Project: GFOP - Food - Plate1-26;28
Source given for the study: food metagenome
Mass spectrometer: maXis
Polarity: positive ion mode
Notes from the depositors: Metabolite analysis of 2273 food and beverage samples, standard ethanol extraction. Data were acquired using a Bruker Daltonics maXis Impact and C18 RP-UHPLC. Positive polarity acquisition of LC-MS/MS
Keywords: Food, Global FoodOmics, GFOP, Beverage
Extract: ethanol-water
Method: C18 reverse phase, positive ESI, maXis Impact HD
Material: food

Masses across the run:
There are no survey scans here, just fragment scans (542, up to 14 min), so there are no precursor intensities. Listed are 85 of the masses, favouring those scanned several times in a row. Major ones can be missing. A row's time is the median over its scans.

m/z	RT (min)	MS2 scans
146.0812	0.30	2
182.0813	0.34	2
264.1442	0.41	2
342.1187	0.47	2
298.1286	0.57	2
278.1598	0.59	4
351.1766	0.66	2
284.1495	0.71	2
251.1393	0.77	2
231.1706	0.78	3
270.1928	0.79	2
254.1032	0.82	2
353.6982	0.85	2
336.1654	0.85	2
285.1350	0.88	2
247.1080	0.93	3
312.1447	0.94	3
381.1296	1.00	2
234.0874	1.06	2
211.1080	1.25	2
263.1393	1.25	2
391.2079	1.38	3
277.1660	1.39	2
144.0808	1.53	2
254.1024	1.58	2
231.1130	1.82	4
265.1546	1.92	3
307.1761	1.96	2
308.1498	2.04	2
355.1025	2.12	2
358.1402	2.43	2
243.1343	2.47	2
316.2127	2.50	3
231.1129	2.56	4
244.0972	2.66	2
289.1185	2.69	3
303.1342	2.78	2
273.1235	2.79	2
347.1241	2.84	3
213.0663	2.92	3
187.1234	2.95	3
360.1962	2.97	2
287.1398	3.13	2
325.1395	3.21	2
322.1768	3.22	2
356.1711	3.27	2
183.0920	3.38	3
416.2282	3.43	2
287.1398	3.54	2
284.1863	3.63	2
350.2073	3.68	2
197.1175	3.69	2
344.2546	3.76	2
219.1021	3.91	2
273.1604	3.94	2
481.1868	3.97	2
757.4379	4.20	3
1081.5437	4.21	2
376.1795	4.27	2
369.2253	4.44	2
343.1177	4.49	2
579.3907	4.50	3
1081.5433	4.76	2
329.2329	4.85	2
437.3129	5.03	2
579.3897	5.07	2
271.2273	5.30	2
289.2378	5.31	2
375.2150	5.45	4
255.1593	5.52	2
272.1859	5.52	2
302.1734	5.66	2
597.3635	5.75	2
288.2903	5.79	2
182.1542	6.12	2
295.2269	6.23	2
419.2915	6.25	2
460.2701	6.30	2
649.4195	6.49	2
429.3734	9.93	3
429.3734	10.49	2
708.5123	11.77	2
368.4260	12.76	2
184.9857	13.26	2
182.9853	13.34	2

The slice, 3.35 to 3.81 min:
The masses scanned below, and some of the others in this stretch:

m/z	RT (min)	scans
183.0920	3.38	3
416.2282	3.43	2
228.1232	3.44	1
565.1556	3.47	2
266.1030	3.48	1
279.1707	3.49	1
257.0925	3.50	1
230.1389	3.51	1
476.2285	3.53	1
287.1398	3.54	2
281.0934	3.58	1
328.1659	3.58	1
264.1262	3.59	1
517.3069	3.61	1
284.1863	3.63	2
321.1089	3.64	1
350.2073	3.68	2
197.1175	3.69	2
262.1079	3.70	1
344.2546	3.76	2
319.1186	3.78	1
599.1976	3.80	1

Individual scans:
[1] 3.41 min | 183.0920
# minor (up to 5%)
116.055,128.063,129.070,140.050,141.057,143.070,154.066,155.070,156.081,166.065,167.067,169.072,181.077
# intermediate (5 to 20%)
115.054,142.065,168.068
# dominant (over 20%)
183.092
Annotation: Composition C12H11N2+; not identified further. Likely class: Harmala alkaloids.
Assigned peaks:
- 115.054 = C9H7+ loss of C3H4N2
- 129.070 = C10H9+ loss of C2H2N2
- 140.050 = C10H6N+ loss of C2H5N
- 142.065 = C10H8N+ loss of C2H3N
- 156.081 = C11H10N+ loss of HCN
- 166.065 = C12H8N+ loss of NH3
- 168.068 = C11H8N2+•
- 183.092 = C12H11N2+ (precursor)

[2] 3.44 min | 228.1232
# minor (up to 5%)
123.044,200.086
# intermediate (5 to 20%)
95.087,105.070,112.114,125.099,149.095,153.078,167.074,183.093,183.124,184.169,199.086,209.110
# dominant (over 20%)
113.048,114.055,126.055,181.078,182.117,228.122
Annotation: Composition C11H18NO4+; not identified further.
Assigned peaks:
- 105.070 = C8H9+
- 114.055 = C5H8NO2+
- 123.044 = C7H7O2+
- 126.055 = C6H8NO2+
- 149.095 = C10H13O+ loss of CH5NO3
- 182.117 = C10H16NO2+ loss of CH2O2
- 228.122 = C11H18NO4+ (precursor)

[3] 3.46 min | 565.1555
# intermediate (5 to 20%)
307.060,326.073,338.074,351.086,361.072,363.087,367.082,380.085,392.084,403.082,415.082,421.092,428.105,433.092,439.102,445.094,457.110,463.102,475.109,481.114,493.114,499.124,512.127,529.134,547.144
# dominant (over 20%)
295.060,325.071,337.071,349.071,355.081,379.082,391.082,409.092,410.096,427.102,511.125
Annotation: Composition C26H29O14+; not identified further.

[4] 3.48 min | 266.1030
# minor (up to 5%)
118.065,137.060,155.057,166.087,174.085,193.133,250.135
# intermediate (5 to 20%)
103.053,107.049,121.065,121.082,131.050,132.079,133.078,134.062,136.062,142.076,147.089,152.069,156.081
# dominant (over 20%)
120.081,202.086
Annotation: Tentatively N-succinyl-phenylalanine, O=C(O)CCC(=O)NC(Cc1ccccc1)C(=O)O (C13H15NO5, [M+H]+). Likely class: Carboxylic acids and derivatives.
Ranked candidates for C13H15NO5 [M+H]+:
- N-succinyl-phenylalanine, O=C(O)CCC(=O)NC(Cc1ccccc1)C(=O)O 0.65
- something else 0.35
Assigned peaks:
- 103.053 = C8H7+
- 107.049 = C7H7O+
- 118.065 = C8H8N+
- 120.081 = C8H10N+
- 121.065 = C8H9O+
- 131.050 = C9H7O+
- 156.081 = C11H10N+
- 166.087 = C9H12NO2+
- 202.086 = C12H12NO2+ loss of CH2O2 + H2O

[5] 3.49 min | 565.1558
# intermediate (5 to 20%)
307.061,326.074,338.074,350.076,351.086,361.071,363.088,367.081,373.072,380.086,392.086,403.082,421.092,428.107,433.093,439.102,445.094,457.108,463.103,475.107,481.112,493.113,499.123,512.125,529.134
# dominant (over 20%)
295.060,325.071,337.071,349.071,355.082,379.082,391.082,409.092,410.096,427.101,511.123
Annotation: Composition C26H29O14+; not identified further.

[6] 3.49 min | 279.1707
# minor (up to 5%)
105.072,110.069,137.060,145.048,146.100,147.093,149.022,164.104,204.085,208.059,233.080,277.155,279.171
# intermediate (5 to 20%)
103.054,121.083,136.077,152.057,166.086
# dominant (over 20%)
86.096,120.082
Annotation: [M+H]+ of C15H22N2O3; a weak lead is 2-[[(2S)-2-amino-3-phenylpropanoyl]amino]hexanoic acid, CCCCC(NC(=O)C(N)Cc1ccccc1)C(=O)O or something close to it. Likely class: Carboxylic acids and derivatives. A better scan would help confirm this.
Assigned peaks:
- 86.096 = C5H12N+
- 103.054 = C8H7+
- 120.082 = C8H10N+
- 152.057 = C7H8N2O2+•
- 166.086 = C9H12NO2+
- 279.171 = C15H23N2O3+ (precursor)

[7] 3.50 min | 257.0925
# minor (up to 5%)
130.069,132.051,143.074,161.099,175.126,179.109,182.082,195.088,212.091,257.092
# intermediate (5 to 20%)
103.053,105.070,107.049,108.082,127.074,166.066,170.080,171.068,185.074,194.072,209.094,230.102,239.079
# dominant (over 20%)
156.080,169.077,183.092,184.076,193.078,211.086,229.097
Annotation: Precursor loses CO to 229.097, CH2O2 to 211.086, C2H2O3 to 183.092. Ranked ion formulas (unconfirmed): C14H13N2O3+, score 0.96. If right, neutral C14H12N2O3, [M+H]+. Assuming C14H13N2O3+: fragments: 229.097 C13H13N2O2+, 211.086 C13H11N2O+, 184.076 C12H10NO+, 183.092 C12H11N2+, 169.077 C11H9N2+, 107.049 C7H7O+, 105.070 C8H9+.

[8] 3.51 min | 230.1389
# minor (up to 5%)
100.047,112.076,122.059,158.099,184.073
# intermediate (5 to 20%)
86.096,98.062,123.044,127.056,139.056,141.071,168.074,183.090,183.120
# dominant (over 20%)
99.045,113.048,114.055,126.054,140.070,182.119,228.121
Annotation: Tentative composition C11H20NO4+.
Assigned peaks:
- 86.096 = C5H12N+
- 99.045 = C5H7O2+
- 112.076 = C6H10NO+
- 114.055 = C5H8NO2+
- 122.059 = C7H8NO+
- 123.044 = C7H7O2+
- 126.054 = C6H8NO2+
- 140.070 = C7H10NO2+ loss of C4H10O2

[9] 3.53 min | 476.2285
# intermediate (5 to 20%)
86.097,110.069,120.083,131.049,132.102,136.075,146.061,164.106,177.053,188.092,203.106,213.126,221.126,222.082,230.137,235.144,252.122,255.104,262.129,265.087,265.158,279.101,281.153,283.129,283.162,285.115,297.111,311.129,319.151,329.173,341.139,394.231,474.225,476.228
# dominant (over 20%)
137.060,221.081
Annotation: Composition C25H34NO8+; not identified further. A better scan would help confirm this.
Assigned peaks:
- 86.097 = C5H12N+
- 131.049 = C9H7O+
- 132.102 = C6H14NO2+
- 136.075 = C8H10NO+
- 146.061 = C9H8NO+
- 188.092 = C8H14NO4+
- 221.081 = C12H13O4+
- 262.129 = C11H20NO6+
- 281.153 = C19H21O2+
- 311.129 = C19H19O4+
- 341.139 = C20H21O5+

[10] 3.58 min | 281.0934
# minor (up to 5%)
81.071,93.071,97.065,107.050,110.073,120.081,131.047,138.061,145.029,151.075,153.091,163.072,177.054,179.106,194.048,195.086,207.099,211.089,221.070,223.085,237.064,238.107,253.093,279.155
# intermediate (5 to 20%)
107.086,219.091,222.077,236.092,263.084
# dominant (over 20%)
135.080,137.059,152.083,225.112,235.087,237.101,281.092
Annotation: Precursor loses CH2O2 to 235.087. By mass alone: 135.080 C9H11O+.

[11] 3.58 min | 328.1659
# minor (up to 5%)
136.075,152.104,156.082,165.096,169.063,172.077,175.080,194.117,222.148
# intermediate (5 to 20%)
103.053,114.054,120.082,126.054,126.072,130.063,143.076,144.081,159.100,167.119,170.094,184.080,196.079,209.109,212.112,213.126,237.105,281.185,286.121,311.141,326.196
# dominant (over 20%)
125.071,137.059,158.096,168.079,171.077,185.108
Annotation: Ion C18H22N3O3+, likely [M+H]+ of C18H21N3O3; structure open. Likely class: Harmala alkaloids.
Ranked candidates for C18H21N3O3 [M+H]+:
- CC1NC(C(=O)N2CCCC2C(=O)O)Cc2c1[nH]c1ccccc21 (in silico) 0.17
- something else 0.83
Assigned peaks:
- 125.071 = C6H9N2O+
- 126.054 = C6H8NO2+
- 136.075 = C8H10NO+
- 144.081 = C10H10N+
- 152.104 = C4H14N3O3+
- 158.096 = C11H12N+
- 168.079 = C9H12O3+•
- 171.077 = C7H11N2O3+
- 185.108 = C12H13N2+
- 194.117 = C11H16NO2+
- 213.126 = C13H15N3+•

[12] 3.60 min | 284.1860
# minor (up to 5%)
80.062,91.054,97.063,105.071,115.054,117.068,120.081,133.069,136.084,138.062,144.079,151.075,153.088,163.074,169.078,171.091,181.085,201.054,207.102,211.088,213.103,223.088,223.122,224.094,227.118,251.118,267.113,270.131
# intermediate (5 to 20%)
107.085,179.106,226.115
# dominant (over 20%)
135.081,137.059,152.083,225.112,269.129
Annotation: Composition C15H26NO4+; not identified further.
Assigned peaks:
- 107.085 = C8H11+
- 135.081 = C9H11O+
- 152.083 = C9H12O2+•
- 225.112 = C12H17O4+ loss of C3H9N

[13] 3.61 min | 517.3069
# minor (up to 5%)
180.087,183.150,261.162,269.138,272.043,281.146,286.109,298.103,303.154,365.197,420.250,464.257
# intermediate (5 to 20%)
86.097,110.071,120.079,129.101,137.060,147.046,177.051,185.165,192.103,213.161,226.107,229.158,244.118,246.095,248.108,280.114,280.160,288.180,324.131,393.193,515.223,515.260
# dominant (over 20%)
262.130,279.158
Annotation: By mass alone: 110.071 C5H8N3+, 86.097 C5H12N+.

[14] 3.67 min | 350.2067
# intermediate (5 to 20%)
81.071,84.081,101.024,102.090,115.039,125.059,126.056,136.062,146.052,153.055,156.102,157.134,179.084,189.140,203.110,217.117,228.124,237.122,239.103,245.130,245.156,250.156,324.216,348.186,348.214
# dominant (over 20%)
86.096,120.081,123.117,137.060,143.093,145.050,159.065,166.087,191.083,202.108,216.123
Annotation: Tentative composition C18H28N3O4+. A better scan would help confirm this.
Ranked candidates for C18H27N3O4 [M+H]+:
- Ile-Ala-Phe, CCC(C)C(N)C(=O)NC(C)C(=O)NC(Cc1ccccc1)C(=O)O 0.38
- Leu-Ala-Phe, CC(C)CC(N)C(=O)NC(C)C(=O)NC(Cc1ccccc1)C(=O)O 0.03
- something else 0.59
Assigned peaks:
- 81.071 = C6H9+
- 84.081 = C5H10N+
- 86.096 = C5H12N+
- 101.024 = C4H5O3+
- 115.039 = C5H7O3+
- 120.081 = C8H10N+
- 123.117 = C9H15+
- 145.050 = C6H9O4+
- 153.055 = C8H9O3+
- 156.102 = C8H14NO2+
- 157.134 = C8H17N2O+
- 159.065 = C7H11O4+
- 189.140 = C12H17N2+
- 191.083 = C10H11N2O2+
- 202.108 = C9H16NO4+
- 216.123 = C10H18NO4+
- 228.124 = C11H18NO4+
- 239.103 = C11H15N2O4+
- 250.156 = C13H20N3O2+

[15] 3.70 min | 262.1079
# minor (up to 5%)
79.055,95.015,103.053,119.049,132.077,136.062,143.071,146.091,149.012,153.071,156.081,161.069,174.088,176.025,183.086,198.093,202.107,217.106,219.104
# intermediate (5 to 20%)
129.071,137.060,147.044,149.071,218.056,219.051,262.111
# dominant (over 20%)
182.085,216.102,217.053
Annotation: Tentative composition C14H16NO4+. Some main peaks are unassigned, so the spectrum may be mixed.

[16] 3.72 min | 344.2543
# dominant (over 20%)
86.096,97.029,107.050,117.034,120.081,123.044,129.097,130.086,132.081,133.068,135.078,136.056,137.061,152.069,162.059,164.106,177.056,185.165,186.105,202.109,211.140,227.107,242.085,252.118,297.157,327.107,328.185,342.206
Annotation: Composition C17H34N3O4+; not identified further. A better scan would help confirm this.

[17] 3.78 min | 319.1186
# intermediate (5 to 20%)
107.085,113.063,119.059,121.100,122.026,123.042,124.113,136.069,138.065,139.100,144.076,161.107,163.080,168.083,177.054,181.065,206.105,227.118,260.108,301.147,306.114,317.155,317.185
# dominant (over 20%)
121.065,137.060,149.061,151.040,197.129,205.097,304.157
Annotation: Tentative composition C17H19O6+.
Assigned peaks:
- 107.085 = C8H11+
- 121.065 = C8H9O+
- 149.061 = C9H9O2+
- 151.040 = C8H7O3+
- 177.054 = C10H9O3+
- 181.065 = C13H9O+

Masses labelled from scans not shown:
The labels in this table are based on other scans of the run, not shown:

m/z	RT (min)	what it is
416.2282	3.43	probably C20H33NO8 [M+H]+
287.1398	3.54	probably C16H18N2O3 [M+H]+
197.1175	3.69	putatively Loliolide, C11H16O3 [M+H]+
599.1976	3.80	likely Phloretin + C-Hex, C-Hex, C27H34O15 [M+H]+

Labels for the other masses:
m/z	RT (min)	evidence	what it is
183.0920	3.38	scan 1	C12H11N2+
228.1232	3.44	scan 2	C11H18NO4+
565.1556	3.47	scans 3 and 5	probably C26H29O14+
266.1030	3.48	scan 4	tentatively N-succinyl-phenylalanine, C13H15NO5 [M+H]+
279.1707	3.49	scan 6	tentatively 2-[[(2S)-2-amino-3-phenylpropanoyl]amino]hexanoic acid or an isomer, C15H22N2O3 [M+H]+
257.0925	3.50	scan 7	unknown
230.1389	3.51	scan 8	tentatively C11H20NO4+
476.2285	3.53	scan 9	probably C25H34NO8+
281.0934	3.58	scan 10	unknown
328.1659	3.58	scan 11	probably C18H21N3O3 [M+H]+
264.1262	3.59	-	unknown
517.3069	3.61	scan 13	unknown
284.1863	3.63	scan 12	C15H26NO4+
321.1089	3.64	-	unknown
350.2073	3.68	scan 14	tentatively C18H28N3O4+
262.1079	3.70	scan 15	tentatively C14H16NO4+ (the spectrum may be mixed)
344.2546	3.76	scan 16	probably C17H34N3O4+
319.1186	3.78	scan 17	tentatively C17H19O6+